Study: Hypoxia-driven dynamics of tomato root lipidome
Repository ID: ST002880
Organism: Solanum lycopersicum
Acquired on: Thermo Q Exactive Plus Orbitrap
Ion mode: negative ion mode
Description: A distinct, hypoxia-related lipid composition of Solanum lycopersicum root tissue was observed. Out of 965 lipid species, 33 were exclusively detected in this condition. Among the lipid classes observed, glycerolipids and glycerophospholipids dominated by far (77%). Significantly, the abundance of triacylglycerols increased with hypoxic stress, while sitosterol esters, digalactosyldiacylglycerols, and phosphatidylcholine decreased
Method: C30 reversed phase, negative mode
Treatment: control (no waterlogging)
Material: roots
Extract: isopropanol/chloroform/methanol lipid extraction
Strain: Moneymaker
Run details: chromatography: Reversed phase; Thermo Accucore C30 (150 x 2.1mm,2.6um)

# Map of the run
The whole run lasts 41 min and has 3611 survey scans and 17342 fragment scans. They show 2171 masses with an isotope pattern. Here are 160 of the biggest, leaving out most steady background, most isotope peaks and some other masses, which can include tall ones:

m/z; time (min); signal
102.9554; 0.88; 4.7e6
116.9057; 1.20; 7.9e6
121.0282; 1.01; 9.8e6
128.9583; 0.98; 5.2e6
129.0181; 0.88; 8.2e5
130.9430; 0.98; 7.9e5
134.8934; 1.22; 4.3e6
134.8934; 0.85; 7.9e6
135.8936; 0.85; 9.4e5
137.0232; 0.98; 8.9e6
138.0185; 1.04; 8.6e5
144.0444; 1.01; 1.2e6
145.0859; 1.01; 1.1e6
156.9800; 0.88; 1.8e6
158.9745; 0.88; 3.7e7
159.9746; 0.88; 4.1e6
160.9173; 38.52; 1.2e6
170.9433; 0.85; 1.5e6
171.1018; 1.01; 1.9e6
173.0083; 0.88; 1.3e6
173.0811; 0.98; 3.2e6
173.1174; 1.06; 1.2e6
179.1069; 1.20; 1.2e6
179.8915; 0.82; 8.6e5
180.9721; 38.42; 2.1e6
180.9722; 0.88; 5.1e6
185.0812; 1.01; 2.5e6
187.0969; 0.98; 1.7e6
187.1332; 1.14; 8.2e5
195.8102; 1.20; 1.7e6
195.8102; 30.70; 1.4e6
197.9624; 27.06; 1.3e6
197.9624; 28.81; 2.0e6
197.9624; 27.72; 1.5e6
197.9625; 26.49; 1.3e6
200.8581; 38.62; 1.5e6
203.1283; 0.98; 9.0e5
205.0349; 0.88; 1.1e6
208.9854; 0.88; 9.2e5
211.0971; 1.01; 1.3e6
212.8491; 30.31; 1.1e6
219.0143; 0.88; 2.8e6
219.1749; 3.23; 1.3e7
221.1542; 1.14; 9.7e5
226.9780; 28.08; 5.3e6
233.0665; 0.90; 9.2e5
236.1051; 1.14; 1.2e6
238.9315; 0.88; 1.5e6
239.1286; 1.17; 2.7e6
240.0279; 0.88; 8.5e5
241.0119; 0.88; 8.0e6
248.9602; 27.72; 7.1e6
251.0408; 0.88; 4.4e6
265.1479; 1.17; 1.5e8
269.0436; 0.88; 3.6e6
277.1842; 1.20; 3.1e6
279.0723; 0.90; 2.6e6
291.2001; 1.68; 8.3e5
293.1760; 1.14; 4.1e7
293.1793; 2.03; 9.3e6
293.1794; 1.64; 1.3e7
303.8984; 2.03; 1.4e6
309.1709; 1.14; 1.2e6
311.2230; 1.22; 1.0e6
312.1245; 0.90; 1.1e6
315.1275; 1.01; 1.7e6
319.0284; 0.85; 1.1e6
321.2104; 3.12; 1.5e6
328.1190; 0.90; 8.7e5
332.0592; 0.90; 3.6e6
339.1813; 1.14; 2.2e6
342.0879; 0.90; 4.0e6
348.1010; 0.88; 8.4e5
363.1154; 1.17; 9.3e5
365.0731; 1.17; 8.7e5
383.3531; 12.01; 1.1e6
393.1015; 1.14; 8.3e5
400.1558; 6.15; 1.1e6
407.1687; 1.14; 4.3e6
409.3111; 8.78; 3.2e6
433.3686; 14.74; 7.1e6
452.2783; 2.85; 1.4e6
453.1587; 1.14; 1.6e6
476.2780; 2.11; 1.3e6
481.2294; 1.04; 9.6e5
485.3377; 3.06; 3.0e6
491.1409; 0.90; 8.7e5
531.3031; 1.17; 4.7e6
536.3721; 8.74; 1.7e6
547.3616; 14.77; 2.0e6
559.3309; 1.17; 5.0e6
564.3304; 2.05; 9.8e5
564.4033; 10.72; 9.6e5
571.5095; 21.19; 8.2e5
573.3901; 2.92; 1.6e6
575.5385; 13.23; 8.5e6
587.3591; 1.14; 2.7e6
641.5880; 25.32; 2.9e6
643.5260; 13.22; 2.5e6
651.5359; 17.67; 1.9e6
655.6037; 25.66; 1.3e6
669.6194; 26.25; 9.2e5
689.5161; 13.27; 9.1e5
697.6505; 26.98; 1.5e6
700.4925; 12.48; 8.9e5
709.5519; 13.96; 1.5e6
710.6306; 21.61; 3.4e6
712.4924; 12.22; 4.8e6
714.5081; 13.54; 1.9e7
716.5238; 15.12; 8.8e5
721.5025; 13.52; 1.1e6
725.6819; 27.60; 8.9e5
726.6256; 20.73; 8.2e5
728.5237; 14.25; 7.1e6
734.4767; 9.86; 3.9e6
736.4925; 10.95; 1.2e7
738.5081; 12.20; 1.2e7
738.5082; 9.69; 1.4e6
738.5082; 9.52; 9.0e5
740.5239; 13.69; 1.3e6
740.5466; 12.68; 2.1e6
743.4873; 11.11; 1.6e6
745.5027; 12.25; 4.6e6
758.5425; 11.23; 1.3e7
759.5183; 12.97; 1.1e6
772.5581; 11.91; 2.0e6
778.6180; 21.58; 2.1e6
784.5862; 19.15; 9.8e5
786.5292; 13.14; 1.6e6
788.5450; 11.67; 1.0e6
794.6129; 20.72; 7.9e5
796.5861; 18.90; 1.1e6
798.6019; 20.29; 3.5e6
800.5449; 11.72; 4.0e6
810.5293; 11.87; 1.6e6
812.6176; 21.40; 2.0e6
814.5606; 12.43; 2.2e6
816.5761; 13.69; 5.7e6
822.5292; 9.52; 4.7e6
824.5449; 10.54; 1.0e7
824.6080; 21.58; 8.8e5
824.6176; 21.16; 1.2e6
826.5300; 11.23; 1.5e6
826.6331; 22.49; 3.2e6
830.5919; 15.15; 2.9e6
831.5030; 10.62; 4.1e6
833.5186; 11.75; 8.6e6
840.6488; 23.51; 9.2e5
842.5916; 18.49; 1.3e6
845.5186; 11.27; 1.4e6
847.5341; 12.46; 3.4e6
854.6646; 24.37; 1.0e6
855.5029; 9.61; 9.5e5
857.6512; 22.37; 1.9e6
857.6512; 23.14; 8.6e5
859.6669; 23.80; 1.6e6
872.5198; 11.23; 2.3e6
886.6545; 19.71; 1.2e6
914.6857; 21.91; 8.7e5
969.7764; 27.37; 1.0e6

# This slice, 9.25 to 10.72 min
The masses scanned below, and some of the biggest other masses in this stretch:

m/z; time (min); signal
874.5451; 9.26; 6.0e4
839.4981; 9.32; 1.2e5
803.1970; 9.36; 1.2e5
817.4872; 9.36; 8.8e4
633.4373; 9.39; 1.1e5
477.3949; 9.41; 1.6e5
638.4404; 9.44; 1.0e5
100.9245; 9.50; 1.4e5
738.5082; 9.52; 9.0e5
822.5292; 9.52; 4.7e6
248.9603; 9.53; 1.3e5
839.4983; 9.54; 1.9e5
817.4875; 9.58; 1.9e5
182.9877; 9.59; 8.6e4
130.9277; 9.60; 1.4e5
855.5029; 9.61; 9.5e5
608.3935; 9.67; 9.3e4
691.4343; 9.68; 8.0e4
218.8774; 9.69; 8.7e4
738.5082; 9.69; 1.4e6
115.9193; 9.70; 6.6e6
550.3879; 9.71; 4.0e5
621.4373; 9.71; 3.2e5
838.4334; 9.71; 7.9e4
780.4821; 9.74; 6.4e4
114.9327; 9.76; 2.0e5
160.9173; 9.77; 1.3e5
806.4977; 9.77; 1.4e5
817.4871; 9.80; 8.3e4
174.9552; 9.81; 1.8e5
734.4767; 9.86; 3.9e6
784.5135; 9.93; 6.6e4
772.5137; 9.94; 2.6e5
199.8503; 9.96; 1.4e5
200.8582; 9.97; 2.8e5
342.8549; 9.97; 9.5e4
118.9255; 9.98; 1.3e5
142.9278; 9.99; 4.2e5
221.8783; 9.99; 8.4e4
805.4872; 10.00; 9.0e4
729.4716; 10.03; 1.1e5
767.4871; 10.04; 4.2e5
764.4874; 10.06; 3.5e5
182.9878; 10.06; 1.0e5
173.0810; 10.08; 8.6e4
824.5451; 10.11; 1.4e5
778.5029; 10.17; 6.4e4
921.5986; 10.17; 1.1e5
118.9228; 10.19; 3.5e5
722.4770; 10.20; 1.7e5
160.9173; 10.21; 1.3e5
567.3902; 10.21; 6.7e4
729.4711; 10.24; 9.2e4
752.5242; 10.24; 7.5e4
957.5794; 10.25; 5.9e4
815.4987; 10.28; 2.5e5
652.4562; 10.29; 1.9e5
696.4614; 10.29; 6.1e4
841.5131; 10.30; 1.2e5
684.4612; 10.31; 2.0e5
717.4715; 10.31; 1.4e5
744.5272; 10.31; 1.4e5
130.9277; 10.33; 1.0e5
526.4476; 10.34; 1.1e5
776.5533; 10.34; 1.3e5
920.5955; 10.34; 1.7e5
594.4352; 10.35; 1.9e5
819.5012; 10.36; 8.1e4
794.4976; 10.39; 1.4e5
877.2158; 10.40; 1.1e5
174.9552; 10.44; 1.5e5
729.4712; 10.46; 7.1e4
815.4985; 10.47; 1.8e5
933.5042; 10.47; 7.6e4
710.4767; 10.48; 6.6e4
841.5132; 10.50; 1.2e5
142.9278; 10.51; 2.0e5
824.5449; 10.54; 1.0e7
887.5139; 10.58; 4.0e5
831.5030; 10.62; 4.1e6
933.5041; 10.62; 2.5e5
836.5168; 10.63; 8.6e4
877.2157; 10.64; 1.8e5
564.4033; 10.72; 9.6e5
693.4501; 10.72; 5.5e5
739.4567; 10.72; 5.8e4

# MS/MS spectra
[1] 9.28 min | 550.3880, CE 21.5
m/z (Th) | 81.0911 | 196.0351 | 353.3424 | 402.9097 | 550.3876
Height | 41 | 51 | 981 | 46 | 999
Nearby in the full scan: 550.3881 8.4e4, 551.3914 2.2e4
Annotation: Ion C28H57NO7P-, likely [M-H]- of C28H58NO7P; structure open. Likely class: Glycerophospholipids.
Peaks: m/z 353.3424 C23H45O2-; m/z 550.3876 C28H57NO7P- precursor

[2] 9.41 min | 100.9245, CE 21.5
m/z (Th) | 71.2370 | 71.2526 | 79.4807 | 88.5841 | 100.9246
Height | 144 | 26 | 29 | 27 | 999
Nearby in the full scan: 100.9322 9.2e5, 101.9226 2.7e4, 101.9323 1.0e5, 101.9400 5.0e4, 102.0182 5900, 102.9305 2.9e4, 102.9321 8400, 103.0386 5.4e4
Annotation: Likely inorganic or metal-containing ion. A better scan would help confirm this. The spectrum may be mixed.

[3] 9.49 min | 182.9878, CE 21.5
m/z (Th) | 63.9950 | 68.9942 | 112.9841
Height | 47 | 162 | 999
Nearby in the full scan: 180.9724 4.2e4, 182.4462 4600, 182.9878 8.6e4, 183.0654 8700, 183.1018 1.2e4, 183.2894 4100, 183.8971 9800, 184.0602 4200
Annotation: Likely inorganic or metal-containing ion. A better scan would help confirm this.

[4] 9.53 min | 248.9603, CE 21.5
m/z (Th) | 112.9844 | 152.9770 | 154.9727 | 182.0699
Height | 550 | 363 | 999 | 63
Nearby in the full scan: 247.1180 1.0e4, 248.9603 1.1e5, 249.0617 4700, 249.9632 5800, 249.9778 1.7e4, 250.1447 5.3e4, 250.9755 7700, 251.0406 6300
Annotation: Likely inorganic or metal-containing ion.

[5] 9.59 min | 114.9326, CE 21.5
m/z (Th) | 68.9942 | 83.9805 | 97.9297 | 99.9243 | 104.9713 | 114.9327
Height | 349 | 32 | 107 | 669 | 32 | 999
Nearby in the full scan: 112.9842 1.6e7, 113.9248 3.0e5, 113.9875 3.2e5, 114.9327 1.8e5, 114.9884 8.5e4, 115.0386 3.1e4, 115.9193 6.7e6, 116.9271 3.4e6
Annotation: Likely inorganic or metal-containing ion. A better scan would help confirm this.

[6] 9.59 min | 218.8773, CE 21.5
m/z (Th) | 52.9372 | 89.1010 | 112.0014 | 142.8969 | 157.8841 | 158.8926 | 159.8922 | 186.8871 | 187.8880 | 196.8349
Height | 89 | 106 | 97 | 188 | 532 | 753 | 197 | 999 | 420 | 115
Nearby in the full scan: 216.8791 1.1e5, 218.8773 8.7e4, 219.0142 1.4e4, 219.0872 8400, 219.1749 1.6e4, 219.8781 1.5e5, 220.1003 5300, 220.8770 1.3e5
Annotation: Likely inorganic or metal-containing ion.

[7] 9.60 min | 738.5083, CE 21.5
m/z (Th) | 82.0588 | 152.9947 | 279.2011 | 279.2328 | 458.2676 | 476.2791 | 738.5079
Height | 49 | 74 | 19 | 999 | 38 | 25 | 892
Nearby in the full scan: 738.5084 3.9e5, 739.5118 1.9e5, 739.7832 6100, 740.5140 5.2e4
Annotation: Ion C41H73NO8P-, likely [M-H]- of C41H74NO8P; structure open.
Peaks: m/z 279.2328 C18H31O2-; m/z 738.5079 C41H73NO8P- precursor

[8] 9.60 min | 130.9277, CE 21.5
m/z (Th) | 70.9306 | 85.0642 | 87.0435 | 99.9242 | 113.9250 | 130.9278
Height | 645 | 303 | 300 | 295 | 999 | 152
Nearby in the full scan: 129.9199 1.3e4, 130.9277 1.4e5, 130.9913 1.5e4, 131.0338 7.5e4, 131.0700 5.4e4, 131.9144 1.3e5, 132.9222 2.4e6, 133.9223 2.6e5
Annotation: Likely inorganic or metal-containing ion. The spectrum may be mixed.

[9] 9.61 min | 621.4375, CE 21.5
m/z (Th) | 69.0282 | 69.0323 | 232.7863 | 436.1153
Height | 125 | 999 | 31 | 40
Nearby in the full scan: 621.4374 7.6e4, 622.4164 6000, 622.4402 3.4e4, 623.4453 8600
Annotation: Best ion formula, uncertain: C36H61O8-. Some main peaks are unassigned, so the spectrum may be mixed.

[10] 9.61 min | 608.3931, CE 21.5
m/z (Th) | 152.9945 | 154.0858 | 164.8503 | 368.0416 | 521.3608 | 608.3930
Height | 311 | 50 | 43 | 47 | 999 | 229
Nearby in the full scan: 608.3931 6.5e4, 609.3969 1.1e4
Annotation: Probably PS O-24:0, C30H60NO9P, as [M-H]-.
Peaks: m/z 521.3608 C27H54O7P- loss of C3H5NO2; m/z 608.3930 C30H59NO9P- precursor

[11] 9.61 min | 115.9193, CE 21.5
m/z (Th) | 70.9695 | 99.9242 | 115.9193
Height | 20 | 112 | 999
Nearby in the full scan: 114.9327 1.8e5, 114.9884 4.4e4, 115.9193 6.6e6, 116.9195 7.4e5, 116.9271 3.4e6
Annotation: Likely inorganic or metal-containing ion. A better scan would help confirm this.

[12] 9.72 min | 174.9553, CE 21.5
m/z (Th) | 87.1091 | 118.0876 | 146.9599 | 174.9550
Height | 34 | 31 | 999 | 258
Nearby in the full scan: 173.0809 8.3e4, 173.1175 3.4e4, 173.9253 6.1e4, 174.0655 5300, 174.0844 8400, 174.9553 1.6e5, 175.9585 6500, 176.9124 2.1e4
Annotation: Likely inorganic or metal-containing ion. A better scan would help confirm this.

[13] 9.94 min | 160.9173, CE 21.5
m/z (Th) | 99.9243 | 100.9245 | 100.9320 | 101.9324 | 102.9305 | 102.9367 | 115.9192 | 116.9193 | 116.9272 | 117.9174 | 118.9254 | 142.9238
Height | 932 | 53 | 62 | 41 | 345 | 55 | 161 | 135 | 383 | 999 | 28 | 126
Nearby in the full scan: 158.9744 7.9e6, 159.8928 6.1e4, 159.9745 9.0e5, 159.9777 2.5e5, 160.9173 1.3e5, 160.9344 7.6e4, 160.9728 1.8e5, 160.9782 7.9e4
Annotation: Likely inorganic or metal-containing ion. The spectrum may be mixed.

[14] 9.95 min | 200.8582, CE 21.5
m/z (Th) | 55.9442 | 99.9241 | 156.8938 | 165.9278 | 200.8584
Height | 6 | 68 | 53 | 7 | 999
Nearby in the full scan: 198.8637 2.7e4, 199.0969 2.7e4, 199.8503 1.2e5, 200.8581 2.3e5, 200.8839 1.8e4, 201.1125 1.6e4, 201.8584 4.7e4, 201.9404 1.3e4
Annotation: Likely inorganic or metal-containing ion.

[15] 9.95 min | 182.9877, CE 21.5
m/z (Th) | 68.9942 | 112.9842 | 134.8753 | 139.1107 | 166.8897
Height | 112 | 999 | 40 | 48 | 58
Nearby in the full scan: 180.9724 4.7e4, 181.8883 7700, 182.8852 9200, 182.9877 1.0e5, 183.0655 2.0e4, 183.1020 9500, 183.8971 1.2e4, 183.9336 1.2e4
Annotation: Likely inorganic or metal-containing ion. A better scan would help confirm this.

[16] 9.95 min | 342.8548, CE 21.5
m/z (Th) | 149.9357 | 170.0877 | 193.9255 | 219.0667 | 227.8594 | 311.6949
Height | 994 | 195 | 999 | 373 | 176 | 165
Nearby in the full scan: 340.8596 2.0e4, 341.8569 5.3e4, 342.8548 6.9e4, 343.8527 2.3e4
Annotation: Likely inorganic or metal-containing ion.

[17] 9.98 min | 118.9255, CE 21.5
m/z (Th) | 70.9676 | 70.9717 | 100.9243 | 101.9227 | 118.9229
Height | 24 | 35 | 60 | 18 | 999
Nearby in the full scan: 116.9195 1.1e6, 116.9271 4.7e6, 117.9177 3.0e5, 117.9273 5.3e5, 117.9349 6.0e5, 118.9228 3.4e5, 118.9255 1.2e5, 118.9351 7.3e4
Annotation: Likely inorganic or metal-containing ion.

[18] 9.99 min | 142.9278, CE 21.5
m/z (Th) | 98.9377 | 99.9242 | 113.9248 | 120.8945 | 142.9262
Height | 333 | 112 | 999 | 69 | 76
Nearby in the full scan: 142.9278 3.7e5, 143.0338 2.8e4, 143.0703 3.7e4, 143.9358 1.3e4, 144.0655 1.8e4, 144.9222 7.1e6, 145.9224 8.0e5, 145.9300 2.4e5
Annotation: Likely inorganic or metal-containing ion.

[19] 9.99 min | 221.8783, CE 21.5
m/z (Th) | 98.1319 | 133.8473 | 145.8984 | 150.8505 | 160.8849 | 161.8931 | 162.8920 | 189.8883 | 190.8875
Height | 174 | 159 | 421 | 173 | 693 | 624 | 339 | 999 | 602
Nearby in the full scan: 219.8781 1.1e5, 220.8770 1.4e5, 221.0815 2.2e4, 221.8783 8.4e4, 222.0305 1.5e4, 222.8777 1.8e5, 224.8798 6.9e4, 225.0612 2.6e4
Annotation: Likely inorganic or metal-containing ion.

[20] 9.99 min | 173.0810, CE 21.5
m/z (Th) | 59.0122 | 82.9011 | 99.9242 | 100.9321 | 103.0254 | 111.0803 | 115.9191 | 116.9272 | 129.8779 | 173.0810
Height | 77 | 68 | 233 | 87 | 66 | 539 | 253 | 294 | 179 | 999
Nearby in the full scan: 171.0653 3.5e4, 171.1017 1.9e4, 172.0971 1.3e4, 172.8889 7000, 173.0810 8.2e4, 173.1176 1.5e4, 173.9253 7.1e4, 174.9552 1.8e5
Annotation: Likely inorganic or metal-containing ion. A better scan would help confirm this.

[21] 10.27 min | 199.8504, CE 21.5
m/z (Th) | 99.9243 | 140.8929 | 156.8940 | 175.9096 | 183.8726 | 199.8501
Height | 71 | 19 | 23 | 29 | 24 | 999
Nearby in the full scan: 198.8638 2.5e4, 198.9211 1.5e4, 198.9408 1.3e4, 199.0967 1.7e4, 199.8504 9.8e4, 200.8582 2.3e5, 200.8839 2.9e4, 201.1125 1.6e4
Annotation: Likely inorganic or metal-containing ion.

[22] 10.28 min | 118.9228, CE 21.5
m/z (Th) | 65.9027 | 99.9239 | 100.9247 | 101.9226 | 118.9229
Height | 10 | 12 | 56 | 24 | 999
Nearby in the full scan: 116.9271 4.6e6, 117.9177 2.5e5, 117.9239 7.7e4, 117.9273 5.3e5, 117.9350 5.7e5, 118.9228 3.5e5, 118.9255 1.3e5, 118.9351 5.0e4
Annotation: Likely inorganic or metal-containing ion.

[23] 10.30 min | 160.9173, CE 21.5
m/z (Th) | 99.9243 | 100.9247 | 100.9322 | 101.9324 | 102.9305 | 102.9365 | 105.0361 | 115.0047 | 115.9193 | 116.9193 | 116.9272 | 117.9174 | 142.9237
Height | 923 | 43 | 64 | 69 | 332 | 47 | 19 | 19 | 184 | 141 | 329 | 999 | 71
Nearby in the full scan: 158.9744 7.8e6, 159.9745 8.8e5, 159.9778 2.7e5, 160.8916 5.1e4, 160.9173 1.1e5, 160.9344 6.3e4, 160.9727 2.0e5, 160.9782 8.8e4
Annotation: Likely inorganic or metal-containing ion. The spectrum may be mixed.

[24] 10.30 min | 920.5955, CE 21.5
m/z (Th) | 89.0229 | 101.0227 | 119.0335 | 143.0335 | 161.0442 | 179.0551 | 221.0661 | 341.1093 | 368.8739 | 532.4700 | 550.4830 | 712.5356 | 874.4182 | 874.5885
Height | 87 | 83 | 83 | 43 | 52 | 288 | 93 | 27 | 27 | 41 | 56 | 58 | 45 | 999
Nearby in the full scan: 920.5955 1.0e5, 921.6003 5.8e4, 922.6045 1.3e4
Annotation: Best ion formula, uncertain: C47H86NO16-.
Peaks: m/z 179.0551 C6H11O6-; m/z 221.0661 C8H13O7-; m/z 550.4830 C34H64NO4-; m/z 712.5356 C40H74NO9-; m/z 874.5885 C46H84NO14- loss of CH2O2

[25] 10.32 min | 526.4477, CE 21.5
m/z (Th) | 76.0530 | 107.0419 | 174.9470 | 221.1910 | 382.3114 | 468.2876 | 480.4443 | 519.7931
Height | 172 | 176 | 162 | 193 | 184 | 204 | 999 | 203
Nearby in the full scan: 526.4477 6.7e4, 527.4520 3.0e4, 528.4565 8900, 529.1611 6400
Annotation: Best ion formula, uncertain: C31H60NO5-.

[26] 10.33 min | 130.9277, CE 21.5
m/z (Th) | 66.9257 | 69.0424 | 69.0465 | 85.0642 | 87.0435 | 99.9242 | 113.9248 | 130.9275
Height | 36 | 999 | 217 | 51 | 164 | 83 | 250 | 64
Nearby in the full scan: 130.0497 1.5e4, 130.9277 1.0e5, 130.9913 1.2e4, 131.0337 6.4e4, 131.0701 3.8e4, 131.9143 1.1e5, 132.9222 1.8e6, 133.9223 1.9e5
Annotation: Likely inorganic or metal-containing ion. A better scan would help confirm this. The spectrum may be mixed.

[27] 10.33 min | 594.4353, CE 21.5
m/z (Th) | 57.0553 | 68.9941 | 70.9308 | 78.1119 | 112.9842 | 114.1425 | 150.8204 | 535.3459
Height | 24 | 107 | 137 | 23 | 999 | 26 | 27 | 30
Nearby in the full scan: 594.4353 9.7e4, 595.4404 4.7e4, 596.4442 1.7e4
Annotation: Best ion formula, uncertain: C32H61NNaO7-. Another ion of the same compound would help confirm this.

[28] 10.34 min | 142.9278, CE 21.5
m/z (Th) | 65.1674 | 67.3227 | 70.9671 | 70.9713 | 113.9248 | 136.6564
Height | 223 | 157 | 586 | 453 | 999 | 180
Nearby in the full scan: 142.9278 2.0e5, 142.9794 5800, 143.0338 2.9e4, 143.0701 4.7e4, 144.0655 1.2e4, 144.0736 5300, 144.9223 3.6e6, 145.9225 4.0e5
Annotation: Likely inorganic or metal-containing ion.

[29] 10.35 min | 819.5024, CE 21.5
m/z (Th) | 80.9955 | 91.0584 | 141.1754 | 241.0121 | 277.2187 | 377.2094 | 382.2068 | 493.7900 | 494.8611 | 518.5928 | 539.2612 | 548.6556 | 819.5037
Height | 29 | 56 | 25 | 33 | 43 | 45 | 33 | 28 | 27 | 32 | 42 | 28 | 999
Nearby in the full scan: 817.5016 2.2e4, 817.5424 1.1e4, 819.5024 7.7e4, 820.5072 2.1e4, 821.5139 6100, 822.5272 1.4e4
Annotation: Best ion formula, uncertain: C42H76O13P-. A better scan would help confirm this.

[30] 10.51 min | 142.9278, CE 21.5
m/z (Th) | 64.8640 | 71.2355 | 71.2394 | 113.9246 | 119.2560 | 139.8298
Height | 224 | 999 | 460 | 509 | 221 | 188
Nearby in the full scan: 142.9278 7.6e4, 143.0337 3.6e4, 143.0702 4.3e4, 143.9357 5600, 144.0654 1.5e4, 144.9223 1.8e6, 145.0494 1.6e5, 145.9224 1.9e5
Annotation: Likely inorganic or metal-containing ion. A better scan would help confirm this. The spectrum may be mixed.

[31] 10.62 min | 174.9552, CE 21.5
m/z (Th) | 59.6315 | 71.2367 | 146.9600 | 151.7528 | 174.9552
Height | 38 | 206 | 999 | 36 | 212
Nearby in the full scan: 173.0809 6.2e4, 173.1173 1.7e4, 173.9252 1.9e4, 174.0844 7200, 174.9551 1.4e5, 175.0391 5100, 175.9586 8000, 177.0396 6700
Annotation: Likely inorganic or metal-containing ion. A better scan would help confirm this.

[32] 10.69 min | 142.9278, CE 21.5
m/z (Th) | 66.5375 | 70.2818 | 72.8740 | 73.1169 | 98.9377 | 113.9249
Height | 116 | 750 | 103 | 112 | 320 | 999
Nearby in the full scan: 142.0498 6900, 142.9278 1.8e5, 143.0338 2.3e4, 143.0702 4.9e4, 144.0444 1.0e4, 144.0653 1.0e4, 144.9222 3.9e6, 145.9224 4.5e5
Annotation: Likely inorganic or metal-containing ion. A better scan would help confirm this.

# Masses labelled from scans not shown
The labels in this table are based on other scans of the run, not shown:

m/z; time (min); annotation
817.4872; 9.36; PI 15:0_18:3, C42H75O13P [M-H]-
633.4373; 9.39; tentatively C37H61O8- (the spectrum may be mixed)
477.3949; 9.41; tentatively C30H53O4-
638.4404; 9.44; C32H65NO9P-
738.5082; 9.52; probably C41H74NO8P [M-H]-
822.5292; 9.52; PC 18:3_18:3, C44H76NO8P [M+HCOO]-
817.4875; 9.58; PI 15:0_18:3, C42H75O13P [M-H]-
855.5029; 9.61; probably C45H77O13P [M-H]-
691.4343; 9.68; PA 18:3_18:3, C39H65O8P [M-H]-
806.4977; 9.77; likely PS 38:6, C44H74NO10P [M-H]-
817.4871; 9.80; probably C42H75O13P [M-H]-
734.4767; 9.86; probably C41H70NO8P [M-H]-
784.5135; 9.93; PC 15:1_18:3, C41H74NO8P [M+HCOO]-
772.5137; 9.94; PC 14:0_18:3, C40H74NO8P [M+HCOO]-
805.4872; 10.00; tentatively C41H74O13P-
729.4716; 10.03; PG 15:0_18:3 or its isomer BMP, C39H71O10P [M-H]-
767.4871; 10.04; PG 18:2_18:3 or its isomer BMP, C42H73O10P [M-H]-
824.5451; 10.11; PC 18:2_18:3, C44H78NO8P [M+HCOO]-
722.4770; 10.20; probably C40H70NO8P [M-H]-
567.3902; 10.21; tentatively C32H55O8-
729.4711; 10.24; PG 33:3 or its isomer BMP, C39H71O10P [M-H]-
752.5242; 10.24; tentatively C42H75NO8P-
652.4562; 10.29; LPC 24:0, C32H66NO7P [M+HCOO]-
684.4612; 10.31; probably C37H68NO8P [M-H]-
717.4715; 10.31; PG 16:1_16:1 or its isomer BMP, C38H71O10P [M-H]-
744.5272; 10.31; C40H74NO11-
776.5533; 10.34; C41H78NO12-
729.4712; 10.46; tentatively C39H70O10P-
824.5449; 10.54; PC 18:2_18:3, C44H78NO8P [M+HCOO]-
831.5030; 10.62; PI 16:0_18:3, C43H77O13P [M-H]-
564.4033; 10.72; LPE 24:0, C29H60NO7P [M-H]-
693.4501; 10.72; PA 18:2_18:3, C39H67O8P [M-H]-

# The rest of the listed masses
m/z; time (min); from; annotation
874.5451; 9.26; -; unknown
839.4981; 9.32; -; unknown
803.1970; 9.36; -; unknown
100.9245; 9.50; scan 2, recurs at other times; probably an inorganic or metal-containing ion (perhaps background, or a peak's tail)
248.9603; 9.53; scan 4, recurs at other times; probably an inorganic or metal-containing ion (perhaps background, or a peak's tail)
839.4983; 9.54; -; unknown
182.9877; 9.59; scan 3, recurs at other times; probably an inorganic or metal-containing ion (perhaps background, or a peak's tail)
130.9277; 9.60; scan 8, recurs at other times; probably an inorganic or metal-containing ion (perhaps background, or a peak's tail)
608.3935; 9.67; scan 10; likely PS O-24:0, C30H60NO9P [M-H]-
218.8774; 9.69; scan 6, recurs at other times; probably an inorganic or metal-containing ion (perhaps background, or a peak's tail)
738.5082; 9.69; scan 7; probably C41H74NO8P [M-H]-
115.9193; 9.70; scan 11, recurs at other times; probably an inorganic or metal-containing ion (perhaps background, or a peak's tail)
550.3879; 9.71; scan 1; probably C28H58NO7P [M-H]-
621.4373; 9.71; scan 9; tentatively C36H61O8- (the spectrum may be mixed)
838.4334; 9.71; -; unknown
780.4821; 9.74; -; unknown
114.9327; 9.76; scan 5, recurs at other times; probably an inorganic or metal-containing ion (perhaps background, or a peak's tail)
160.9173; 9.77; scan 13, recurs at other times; probably an inorganic or metal-containing ion (perhaps background, or a peak's tail)
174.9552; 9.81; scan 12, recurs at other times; probably an inorganic or metal-containing ion (perhaps background, or a peak's tail)
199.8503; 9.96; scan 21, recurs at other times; probably an inorganic or metal-containing ion (perhaps background, or a peak's tail)
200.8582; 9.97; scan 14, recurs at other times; probably an inorganic or metal-containing ion (perhaps background, or a peak's tail)
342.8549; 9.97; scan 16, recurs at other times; probably an inorganic or metal-containing ion (perhaps background, or a peak's tail)
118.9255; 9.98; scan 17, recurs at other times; probably an inorganic or metal-containing ion (perhaps background, or a peak's tail)
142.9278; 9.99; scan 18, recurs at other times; probably an inorganic or metal-containing ion (perhaps background, or a peak's tail)
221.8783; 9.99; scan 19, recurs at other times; probably an inorganic or metal-containing ion (perhaps background, or a peak's tail)
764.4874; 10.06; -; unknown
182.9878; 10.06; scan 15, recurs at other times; probably an inorganic or metal-containing ion (perhaps background, or a peak's tail)
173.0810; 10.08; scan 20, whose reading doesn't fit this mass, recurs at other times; unknown (perhaps background, or a peak's tail)
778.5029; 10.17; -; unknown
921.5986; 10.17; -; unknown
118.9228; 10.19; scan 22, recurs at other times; probably an inorganic or metal-containing ion (perhaps background, or a peak's tail)
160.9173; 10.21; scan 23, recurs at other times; probably an inorganic or metal-containing ion (perhaps background, or a peak's tail)
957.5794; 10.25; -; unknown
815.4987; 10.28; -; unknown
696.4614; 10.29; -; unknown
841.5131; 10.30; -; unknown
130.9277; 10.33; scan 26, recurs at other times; probably an inorganic or metal-containing ion (perhaps background, or a peak's tail)
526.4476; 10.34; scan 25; tentatively C31H60NO5-
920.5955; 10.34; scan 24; tentatively C47H86NO16-
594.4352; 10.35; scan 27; tentatively C32H61NNaO7-
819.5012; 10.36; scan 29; tentatively C42H76O13P-
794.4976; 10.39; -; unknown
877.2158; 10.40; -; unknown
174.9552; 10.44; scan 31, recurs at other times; probably an inorganic or metal-containing ion (perhaps background, or a peak's tail)
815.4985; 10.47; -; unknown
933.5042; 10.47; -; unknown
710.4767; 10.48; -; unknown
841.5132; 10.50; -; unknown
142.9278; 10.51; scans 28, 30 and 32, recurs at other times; probably an inorganic or metal-containing ion (perhaps background, or a peak's tail)
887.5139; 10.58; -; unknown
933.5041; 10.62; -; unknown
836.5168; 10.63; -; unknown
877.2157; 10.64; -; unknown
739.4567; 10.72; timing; probably [M+HCOO]- of the molecule that gives 693.4501 (PA 18:2_18:3)

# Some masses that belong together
- At 10.72 min, 2 masses probably come from one molecule, PA 18:2_18:3 (C39H67O8P): 693.4501 [M-H]- and 739.4567 [M+HCOO]-.